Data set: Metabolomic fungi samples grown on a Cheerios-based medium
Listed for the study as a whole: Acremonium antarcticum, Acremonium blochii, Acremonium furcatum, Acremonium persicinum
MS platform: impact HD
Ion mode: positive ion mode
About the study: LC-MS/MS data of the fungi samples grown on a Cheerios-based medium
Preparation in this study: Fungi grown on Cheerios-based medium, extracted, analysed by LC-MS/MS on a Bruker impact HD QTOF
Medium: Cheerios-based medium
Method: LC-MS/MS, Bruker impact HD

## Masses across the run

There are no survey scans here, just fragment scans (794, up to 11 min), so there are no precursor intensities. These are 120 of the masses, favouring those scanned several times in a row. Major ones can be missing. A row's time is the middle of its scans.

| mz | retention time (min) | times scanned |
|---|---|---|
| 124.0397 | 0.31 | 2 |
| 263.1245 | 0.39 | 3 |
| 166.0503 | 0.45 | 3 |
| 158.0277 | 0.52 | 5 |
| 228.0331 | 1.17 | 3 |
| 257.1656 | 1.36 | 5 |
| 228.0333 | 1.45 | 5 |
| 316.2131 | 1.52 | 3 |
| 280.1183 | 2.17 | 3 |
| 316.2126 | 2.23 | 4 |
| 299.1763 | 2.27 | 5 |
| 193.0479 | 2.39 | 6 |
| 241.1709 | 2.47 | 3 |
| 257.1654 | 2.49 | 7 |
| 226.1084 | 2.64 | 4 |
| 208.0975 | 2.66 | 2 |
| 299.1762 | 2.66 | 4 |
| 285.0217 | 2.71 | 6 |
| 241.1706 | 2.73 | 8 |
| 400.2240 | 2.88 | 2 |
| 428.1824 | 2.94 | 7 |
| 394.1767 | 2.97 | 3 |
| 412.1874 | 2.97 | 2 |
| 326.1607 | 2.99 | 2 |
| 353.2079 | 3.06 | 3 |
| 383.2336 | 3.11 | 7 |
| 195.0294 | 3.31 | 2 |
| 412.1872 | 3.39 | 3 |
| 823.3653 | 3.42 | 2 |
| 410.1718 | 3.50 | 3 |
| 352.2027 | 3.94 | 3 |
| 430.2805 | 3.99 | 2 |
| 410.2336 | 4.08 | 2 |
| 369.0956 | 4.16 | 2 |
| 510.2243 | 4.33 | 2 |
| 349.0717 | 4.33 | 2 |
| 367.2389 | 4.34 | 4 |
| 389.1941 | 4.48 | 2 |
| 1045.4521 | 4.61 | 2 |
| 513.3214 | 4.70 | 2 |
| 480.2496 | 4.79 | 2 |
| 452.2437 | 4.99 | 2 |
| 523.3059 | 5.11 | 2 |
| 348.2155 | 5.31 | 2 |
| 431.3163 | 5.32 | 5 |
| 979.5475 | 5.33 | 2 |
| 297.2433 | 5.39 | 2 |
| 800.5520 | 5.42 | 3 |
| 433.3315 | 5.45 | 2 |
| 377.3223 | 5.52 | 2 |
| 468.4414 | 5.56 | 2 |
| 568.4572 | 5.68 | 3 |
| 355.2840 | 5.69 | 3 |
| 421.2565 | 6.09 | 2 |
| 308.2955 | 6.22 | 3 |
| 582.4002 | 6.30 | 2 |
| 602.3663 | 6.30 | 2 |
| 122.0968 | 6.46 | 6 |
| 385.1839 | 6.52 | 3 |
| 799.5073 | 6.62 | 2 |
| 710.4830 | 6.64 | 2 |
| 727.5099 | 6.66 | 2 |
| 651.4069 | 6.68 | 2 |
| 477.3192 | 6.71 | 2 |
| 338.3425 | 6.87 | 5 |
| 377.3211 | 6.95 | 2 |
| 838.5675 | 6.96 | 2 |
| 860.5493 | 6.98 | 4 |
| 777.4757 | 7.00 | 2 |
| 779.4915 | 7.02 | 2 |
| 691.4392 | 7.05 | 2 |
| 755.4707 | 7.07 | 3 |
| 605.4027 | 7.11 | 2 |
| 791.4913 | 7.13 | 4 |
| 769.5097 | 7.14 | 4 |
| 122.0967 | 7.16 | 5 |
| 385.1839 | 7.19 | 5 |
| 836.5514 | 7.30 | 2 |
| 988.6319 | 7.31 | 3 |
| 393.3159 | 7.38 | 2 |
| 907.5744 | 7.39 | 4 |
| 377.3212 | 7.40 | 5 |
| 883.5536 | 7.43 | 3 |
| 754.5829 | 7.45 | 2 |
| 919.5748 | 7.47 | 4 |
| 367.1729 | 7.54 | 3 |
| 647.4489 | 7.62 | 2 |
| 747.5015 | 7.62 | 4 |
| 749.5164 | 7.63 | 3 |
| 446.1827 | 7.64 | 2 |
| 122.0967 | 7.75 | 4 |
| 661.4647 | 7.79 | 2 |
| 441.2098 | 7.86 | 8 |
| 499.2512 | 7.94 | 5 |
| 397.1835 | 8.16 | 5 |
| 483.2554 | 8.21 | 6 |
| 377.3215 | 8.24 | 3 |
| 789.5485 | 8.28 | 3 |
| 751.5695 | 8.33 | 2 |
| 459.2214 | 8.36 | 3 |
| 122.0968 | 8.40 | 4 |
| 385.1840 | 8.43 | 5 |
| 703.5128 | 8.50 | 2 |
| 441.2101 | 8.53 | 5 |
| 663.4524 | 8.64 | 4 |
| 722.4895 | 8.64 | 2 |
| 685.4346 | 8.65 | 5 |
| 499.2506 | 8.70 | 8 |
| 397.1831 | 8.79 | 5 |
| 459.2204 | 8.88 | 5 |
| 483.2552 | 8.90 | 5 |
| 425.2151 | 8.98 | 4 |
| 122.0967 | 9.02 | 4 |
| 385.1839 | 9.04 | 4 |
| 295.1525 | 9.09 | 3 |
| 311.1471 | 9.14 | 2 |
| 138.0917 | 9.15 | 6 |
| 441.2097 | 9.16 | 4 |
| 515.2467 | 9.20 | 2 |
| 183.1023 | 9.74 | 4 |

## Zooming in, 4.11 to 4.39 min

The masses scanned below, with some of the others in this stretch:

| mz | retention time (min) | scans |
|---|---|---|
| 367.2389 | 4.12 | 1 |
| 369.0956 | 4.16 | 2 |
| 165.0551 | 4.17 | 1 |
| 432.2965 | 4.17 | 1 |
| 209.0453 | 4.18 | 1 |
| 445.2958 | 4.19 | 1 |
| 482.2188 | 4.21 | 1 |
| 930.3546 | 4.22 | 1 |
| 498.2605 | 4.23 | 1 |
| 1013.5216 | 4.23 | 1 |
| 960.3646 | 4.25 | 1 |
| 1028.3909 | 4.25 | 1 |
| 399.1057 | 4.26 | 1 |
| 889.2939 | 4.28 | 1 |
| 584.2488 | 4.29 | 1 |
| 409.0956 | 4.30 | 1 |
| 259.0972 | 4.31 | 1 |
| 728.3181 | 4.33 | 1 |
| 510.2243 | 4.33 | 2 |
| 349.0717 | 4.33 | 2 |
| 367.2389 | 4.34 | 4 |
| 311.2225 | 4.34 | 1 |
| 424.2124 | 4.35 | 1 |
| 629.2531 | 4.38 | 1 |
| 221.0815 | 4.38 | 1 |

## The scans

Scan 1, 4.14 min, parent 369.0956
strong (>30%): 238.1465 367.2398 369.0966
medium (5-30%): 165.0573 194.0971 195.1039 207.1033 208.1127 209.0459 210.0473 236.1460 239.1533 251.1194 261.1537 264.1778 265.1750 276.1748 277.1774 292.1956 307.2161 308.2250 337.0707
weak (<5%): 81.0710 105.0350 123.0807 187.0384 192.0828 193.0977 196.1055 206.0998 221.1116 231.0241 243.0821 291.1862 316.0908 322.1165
Ion formula probably C20H17O7+. A better scan would help confirm this. Much of the strong signal is not assigned to this ion.

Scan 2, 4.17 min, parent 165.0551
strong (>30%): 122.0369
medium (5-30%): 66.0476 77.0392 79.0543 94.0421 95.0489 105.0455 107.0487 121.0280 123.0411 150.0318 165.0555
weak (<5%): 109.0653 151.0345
Ion formula probably C9H9O3+.
Fragment ions:
  77.0392: C6H5+ (loss of C3H4O3)
  79.0543: C6H7+ (loss of C3H2O3)
  94.0421: C6H6O+•
  95.0489: C6H7O+ (loss of C3H2O2)
  121.0280: C7H5O2+ (loss of C2H4O)
  122.0369: C7H6O2+•
  150.0318: C8H6O3+•
  165.0555: C9H9O3+ (precursor)

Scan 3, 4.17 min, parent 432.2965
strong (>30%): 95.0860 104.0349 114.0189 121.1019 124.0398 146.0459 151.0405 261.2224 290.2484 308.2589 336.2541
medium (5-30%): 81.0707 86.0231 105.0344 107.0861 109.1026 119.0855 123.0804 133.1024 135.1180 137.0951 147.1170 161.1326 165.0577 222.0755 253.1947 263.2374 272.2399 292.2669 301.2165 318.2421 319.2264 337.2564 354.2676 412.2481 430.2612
C22H42NO7+; most likely C22H41NO7 as [M+H]+. No structure assigned. Class: Fatty Acyls.
Fragment ions:
  81.0707: C6H9+
  86.0231: C3H4NO2+
  95.0860: C7H11+
  104.0349: C3H6NO3+
  105.0344: C7H5O+
  107.0861: C8H11+
  109.1026: C8H13+
  114.0189: C4H4NO3+
  119.0855: C9H11+
  121.1019: C9H13+
  124.0398: C6H6NO2+
  133.1024: C10H13+
  135.1180: C10H15+
  146.0459: C5H8NO4+
  147.1170: C11H15+
  161.1326: C12H17+
  165.0577: C12H7N+•
  263.2374: C18H31O+ (loss of C4H11NO6)
  290.2484: C19H32NO+
  301.2165: C20H29O2+
  308.2589: C19H34NO2+ (loss of C3H8O5)
  319.2264: C20H31O3+
  336.2541: C20H34NO3+

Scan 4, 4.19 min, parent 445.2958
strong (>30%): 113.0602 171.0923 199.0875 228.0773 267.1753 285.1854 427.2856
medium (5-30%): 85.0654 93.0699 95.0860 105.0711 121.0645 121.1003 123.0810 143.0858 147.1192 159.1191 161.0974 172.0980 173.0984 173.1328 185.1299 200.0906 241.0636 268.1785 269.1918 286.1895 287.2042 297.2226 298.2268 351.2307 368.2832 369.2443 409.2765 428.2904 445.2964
Ion formula C27H41O5+; adduct and structure open. Class: Steroids and steroid derivatives.
Fragment ions:
  85.0654: C5H9O+
  93.0699: C7H9+
  95.0860: C7H11+
  105.0711: C8H9+
  113.0602: C6H9O2+
  121.0645: C8H9O+
  143.0858: C11H11+
  161.0974: C11H13O+
  173.1328: C13H17+
  267.1753: C19H23O+ (loss of C8H18O4)
  269.1918: C19H25O+ (loss of C8H16O4)
  285.1854: C19H25O2+ (loss of C8H16O3)
  297.2226: C21H29O+ (loss of C6H12O4)
  369.2443: C24H33O3+ (loss of C3H8O2)
  409.2765: C27H37O3+ (loss of 2 H2O)
  427.2856: C27H39O4+ (loss of H2O)
  445.2964: C27H41O5+ (precursor)

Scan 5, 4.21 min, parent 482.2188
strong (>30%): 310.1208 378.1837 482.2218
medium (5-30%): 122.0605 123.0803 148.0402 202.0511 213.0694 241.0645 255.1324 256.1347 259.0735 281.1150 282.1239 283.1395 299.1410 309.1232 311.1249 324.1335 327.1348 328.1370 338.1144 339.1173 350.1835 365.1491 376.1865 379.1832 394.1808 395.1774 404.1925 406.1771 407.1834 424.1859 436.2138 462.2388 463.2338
Losses from the precursor: CH2O2 to 436.2138. Fragments with one fitting formula: 122.0605 C7H8NO+.

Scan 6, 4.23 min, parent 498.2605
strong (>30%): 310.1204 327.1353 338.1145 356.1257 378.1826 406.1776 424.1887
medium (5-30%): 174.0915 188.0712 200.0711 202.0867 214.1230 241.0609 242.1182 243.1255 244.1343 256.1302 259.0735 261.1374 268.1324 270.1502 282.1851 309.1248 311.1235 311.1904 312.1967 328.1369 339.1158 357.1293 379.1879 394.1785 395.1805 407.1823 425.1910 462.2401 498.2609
Ion formula probably C27H36N3O6+.
Fragment ions:
  174.0915: C11H12NO+
  188.0712: C11H10NO2+
  200.0711: C12H10NO2+
  202.0867: C12H12NO2+
  214.1230: C14H16NO+
  241.0609: C13H9N2O3+
  242.1182: C15H16NO2+
  243.1255: C15H17NO2+•
  244.1343: C15H18NO2+
  256.1302: C11H18N3O4+
  261.1374: C15H19NO3+•
  270.1502: C17H20NO2+
  282.1851: C19H24NO+
  309.1248: C18H17N2O3+ (loss of C9H19NO3)
  310.1204: C17H16N3O3+ (loss of C10H20O3)
  312.1967: C20H26NO2+ (loss of C7H10N2O4)
  327.1353: C18H19N2O4+ (loss of C9H17NO2)
  338.1145: C18H16N3O4+ (loss of C9H20O2)
  356.1257: C18H18N3O5+ (loss of C9H18O)
  378.1826: C22H24N3O3+ (loss of C5H12O3)
  394.1785: C22H24N3O4+ (loss of C5H12O2)
  406.1776: C25H26O5+•
  424.1887: C23H26N3O5+ (loss of C4H10O)
  462.2401: C27H32N3O4+ (loss of 2 H2O)
  498.2609: C27H36N3O6+ (precursor)
Possible structures for C27H35N3O6 [M+H]+ (probability):
  Neofipiperzine C, COc1ccc2c3c(n(CC=C(C)C)c2c1)C(CC(C)(C)O)N1C(=O)C2CCCN2C(=O)C1(O)C3O 0.10
  none of these 0.90

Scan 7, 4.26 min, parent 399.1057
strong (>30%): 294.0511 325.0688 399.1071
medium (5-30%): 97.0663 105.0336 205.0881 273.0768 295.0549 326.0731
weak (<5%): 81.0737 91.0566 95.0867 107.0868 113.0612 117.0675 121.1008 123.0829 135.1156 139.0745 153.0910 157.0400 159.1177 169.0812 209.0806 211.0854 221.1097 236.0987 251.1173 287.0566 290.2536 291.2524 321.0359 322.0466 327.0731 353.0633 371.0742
C19H20NaO8+; most likely C19H20O8 as [M+Na]+. No structure assigned. Class: Benzene and substituted derivatives.
Fragment ions:
  105.0336: C7H5O+
  159.1177: C12H15+
  273.0768: C15H13O5+ (loss of C4H7NaO3)
  294.0511: C15H11NaO5+•
  325.0688: C16H14NaO6+ (loss of C3H6O2)
  353.0633: C17H14NaO7+ (loss of C2H6O)
  399.1071: C19H20NaO8+ (precursor)
Possible structures for C19H20O8 [M+Na]+ (probability):
  Pestalotione D, CCOC(=O)c1c(O)cc(C)cc1Oc1c(O)cc(OC)cc1C(=O)OC 0.16
  Ethyl Asterrate, CCOC(=O)c1c(O)cc(C)cc1Oc1c(OC)cc(O)cc1C(=O)OC 0.15
  none of these 0.69

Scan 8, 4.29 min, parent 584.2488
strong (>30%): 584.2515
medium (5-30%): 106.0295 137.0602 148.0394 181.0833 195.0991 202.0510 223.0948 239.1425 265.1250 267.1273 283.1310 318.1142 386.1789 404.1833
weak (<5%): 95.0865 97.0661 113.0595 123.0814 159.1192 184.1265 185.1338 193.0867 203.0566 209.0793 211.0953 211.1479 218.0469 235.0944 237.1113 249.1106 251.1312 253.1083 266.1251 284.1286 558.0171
[M+H]+ of C31H37NO10; best candidate, uncertain: Pyripyropene A, CC(=O)OCC1(C)C(OC(C)=O)CCC2(C)C1CC(OC(C)=O)C1(C)Oc3cc(-c4cccnc4)oc(=O)c3C(O)C21. Class: Steroids and steroid derivatives.
Fragment ions:
  95.0865: C7H11+
  97.0661: C6H9O+
  106.0295: C6H4NO+
  113.0595: C6H9O2+
  137.0602: C8H9O2+
  148.0394: C8H6NO2+
  185.1338: C14H17+
  193.0867: C11H13O3+
  202.0510: C11H8NO3+
  211.1479: C16H19+
  251.1312: C17H17NO+•
  253.1083: C13H17O5+
  266.1251: C10H20NO7+
  267.1273: C17H17NO2+•
  284.1286: C17H18NO3+
  318.1142: C20H16NO3+
  404.1833: C22H28O7+•
  584.2515: C31H38NO10+ (precursor)
Possible structures for C31H37NO10 [M+H]+ (probability):
  Pyripyropene A, CC(=O)OCC1(C)C(OC(C)=O)CCC2(C)C1CC(OC(C)=O)C1(C)Oc3cc(-c4cccnc4)oc(=O)c3C(O)C21 0.52
  CC(=O)OCC1(C)C(OC(C)=O)CCC2(C)C1CC(OC(C)=O)C1(C)Oc3cc(-c4ccncc4)oc(=O)c3C(O)C21 0.13
  CC(=O)OCC1(C)C(OC(C)=O)CCC2(C)C1CC(OC(C)=O)C1(C)Oc3cc(-c4ccccn4)oc(=O)c3C(O)C21 0.07
  none of these 0.28

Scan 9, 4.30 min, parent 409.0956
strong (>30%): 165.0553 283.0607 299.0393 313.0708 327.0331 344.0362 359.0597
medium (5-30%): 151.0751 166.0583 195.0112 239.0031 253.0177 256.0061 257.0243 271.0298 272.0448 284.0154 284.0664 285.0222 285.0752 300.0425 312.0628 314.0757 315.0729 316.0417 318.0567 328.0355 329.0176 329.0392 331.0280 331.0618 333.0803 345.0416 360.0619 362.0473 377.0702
Ion formula probably C19H21O8S+.
Fragment ions:
  151.0751: C9H11O2+
  165.0553: C9H9O3+
  195.0112: C9H7O3S+
  253.0177: C11H9O5S+ (loss of C8H12O3)
  283.0607: C16H11O5+
  299.0393: C16H11O4S+
  312.0628: C17H12O6+•
  313.0708: C17H13O6+
  327.0331: C17H11O5S+
  331.0280: C16H11O6S+
  333.0803: C17H17O5S+ (loss of C2H4O3)
  344.0362: C17H12O6S+•
  359.0597: C18H15O6S+
  362.0473: C17H14O7S+•
  377.0702: C18H17O7S+ (loss of CH4O)
Possible structures for C19H20O8S [M+H]+ (probability):
  COC(=O)c1c(C(=O)c2c(O)cc(C)cc2OC)c(OC)cc(O)c1S(C)=O 0.22
  none of these 0.78

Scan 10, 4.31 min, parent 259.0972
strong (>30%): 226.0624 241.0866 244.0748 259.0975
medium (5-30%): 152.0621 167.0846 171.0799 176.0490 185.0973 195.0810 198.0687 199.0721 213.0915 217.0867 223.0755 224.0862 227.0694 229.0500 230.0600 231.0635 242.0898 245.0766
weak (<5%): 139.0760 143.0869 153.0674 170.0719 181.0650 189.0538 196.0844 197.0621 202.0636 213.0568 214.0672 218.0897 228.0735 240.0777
C15H15O4+; most likely C15H14O4 as [M+H]+. No structure assigned.
Fragment ions:
  185.0973: C13H13O+ (loss of C2H2O3)
  195.0810: C14H11O+ (loss of CH2O2 + H2O)
  198.0687: C13H10O2+•
  213.0915: C14H13O2+ (loss of CH2O2)
  217.0867: C13H13O3+ (loss of C2H2O)
  223.0755: C15H11O2+ (loss of 2 H2O)
  226.0624: C14H10O3+•
  229.0500: C13H9O4+ (loss of C2H6)
  241.0866: C15H13O3+ (loss of H2O)
  244.0748: C14H12O4+•
  259.0975: C15H15O4+ (precursor)

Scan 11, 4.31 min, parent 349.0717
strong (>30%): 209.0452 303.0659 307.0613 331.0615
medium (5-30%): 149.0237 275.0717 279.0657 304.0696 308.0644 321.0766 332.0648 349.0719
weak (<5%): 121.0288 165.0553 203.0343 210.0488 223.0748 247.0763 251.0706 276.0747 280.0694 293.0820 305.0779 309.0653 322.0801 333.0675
Ion formula C20H13O6+; adduct and structure open.
Fragment ions:
  149.0237: C8H5O3+
  275.0717: C18H11O3+ (loss of C2H2O3)
  279.0657: C17H11O4+ (loss of C3H2O2)
  303.0659: C19H11O4+ (loss of CH2O2)
  307.0613: C18H11O5+ (loss of C2H2O)
  321.0766: C19H13O5+ (loss of CO)
  331.0615: C20H11O5+ (loss of H2O)
  349.0719: C20H13O6+ (precursor)

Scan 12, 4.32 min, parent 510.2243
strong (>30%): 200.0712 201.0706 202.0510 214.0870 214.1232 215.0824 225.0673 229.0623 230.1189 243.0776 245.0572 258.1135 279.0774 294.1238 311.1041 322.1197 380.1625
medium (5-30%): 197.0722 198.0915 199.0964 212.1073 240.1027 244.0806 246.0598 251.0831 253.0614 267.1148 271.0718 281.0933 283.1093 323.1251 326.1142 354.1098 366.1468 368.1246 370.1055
C27H32N3O7+; most likely C27H31N3O7 as [M+H]+. No structure assigned.
Fragment ions:
  197.0722: C12H9N2O+
  198.0915: C13H12NO+
  199.0964: C10H15O4+
  200.0712: C12H10NO2+
  201.0706: C16H9+
  202.0510: C11H8NO3+
  212.1073: C14H14NO+
  214.0870: C13H12NO2+
  214.1232: C14H16NO+
  215.0824: C12H11N2O2+
  225.0673: C13H9N2O2+
  229.0623: C12H9N2O3+
  230.1189: C14H16NO2+
  240.1027: C15H14NO2+
  243.0776: C13H11N2O3+
  245.0572: C12H9N2O4+
  251.0831: C15H11N2O2+
  253.0614: C14H9N2O3+
  258.1135: C15H16NO3+
  267.1148: C16H15N2O2+
  271.0718: C14H11N2O4+
  279.0774: C16H11N2O3+
  281.0933: C16H13N2O3+
  283.1093: C16H15N2O3+
  294.1238: C17H16N3O2+
  311.1041: C17H15N2O4+ (loss of C10H17NO3)
  322.1197: C18H16N3O3+ (loss of C9H16O4)
  326.1142: C17H16N3O4+ (loss of C10H16O3)
  354.1098: C18H16N3O5+ (loss of C9H16O2)
  366.1468: C20H20N3O4+ (loss of C7H12O3)
  368.1246: C19H18N3O5+ (loss of C8H14O2)
  370.1055: C18H16N3O6+ (loss of C9H16O)
  380.1625: C21H22N3O4+ (loss of C6H10O3)
Possible structures for C27H31N3O7 [M+H]+ (probability):
  13-oxoverruculogen, COc1ccc2c3c4n(c2c1)C(C=C(C)C)OOC(C)(C)CC4N1C(=O)C2CCCN2C(=O)C1(O)C3=O 0.21
  none of these 0.79

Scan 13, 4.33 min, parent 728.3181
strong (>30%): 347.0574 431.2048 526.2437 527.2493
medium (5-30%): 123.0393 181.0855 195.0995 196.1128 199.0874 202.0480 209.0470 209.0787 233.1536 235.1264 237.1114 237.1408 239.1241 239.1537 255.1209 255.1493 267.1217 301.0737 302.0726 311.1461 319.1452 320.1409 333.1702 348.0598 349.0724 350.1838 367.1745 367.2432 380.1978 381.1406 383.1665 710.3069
Formula C39H40F3N7O4 ([M+H]+), rings plus double bonds: 22. No structure assigned.
Fragment ions:
  235.1264: C10H17F2N2O2+
  255.1493: C16H19N2O+
  333.1702: C12H22FN6O4+
  710.3069: C39H39F3N7O3+ (loss of H2O)

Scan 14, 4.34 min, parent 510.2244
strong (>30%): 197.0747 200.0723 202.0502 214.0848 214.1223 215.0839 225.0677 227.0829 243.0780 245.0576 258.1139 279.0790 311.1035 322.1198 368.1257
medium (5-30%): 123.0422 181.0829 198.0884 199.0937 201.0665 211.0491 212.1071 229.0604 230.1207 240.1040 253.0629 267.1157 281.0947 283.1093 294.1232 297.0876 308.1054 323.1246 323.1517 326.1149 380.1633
C27H32N3O7+; most likely C27H31N3O7 as [M+H]+. No structure assigned.
Fragment ions:
  123.0422: C5H5N3O+•
  181.0829: C5H13N2O5+
  198.0884: C8H12N3O3+
  199.0937: C5H15N2O6+
  200.0723: C12H10NO2+
  201.0665: C11H9N2O2+
  202.0502: C11H8NO3+
  211.0491: C9H9NO5+•
  212.1071: C14H14NO+
  214.0848: C10H14O5+•
  225.0677: C13H9N2O2+
  227.0829: C13H11N2O2+
  243.0780: C13H11N2O3+
  245.0576: C12H9N2O4+
  258.1139: C15H16NO3+
  283.1093: C16H15N2O3+
  294.1232: C14H18N2O5+•
  297.0876: C16H13N2O4+
  311.1035: C17H15N2O4+ (loss of C10H17NO3)
  322.1198: C18H16N3O3+ (loss of C9H16O4)
  323.1517: C20H21NO3+•
  326.1149: C17H16N3O4+ (loss of C10H16O3)
  368.1257: C19H18N3O5+ (loss of C8H14O2)
Possible structures for C27H31N3O7 [M+H]+ (probability):
  13-oxoverruculogen, COc1ccc2c3c4n(c2c1)C(C=C(C)C)OOC(C)(C)CC4N1C(=O)C2CCCN2C(=O)C1(O)C3=O 0.21
  none of these 0.79

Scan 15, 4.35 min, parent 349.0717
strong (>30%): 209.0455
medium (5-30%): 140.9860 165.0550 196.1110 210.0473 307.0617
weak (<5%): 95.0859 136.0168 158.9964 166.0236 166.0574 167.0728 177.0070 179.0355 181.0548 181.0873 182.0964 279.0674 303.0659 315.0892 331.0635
Ion formula C20H13O6+; adduct and structure open. A better scan would help confirm this.

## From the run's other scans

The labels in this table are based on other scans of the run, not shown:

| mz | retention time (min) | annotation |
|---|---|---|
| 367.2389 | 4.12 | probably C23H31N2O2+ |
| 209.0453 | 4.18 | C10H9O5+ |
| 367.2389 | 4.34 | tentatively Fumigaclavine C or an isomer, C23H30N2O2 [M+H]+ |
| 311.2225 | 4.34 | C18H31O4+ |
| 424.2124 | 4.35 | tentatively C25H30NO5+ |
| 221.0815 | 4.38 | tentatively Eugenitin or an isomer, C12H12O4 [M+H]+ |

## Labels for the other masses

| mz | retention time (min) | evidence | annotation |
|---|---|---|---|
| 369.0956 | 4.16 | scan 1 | tentatively C20H17O7+ (the spectrum may be mixed) |
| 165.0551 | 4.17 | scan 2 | tentatively C9H9O3+ |
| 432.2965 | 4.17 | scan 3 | probably C22H41NO7 [M+H]+ |
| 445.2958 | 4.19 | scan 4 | C27H41O5+ |
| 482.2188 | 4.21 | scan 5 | unknown |
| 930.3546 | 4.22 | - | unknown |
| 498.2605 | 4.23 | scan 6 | tentatively C27H36N3O6+ |
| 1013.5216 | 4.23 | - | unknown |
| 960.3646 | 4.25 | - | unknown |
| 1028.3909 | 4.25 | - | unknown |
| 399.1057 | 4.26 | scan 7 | probably C19H20O8 [M+Na]+ |
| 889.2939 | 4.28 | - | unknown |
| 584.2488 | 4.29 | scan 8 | tentatively Pyripyropene A, C31H37NO10 [M+H]+ |
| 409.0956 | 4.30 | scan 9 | tentatively C19H21O8S+ |
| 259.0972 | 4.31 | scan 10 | probably C15H14O4 [M+H]+ |
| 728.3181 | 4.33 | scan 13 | probably C39H40F3N7O4 [M+H]+ |
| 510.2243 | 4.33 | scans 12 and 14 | probably C27H31N3O7 [M+H]+ |
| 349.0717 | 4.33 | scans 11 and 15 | C20H13O6+ |
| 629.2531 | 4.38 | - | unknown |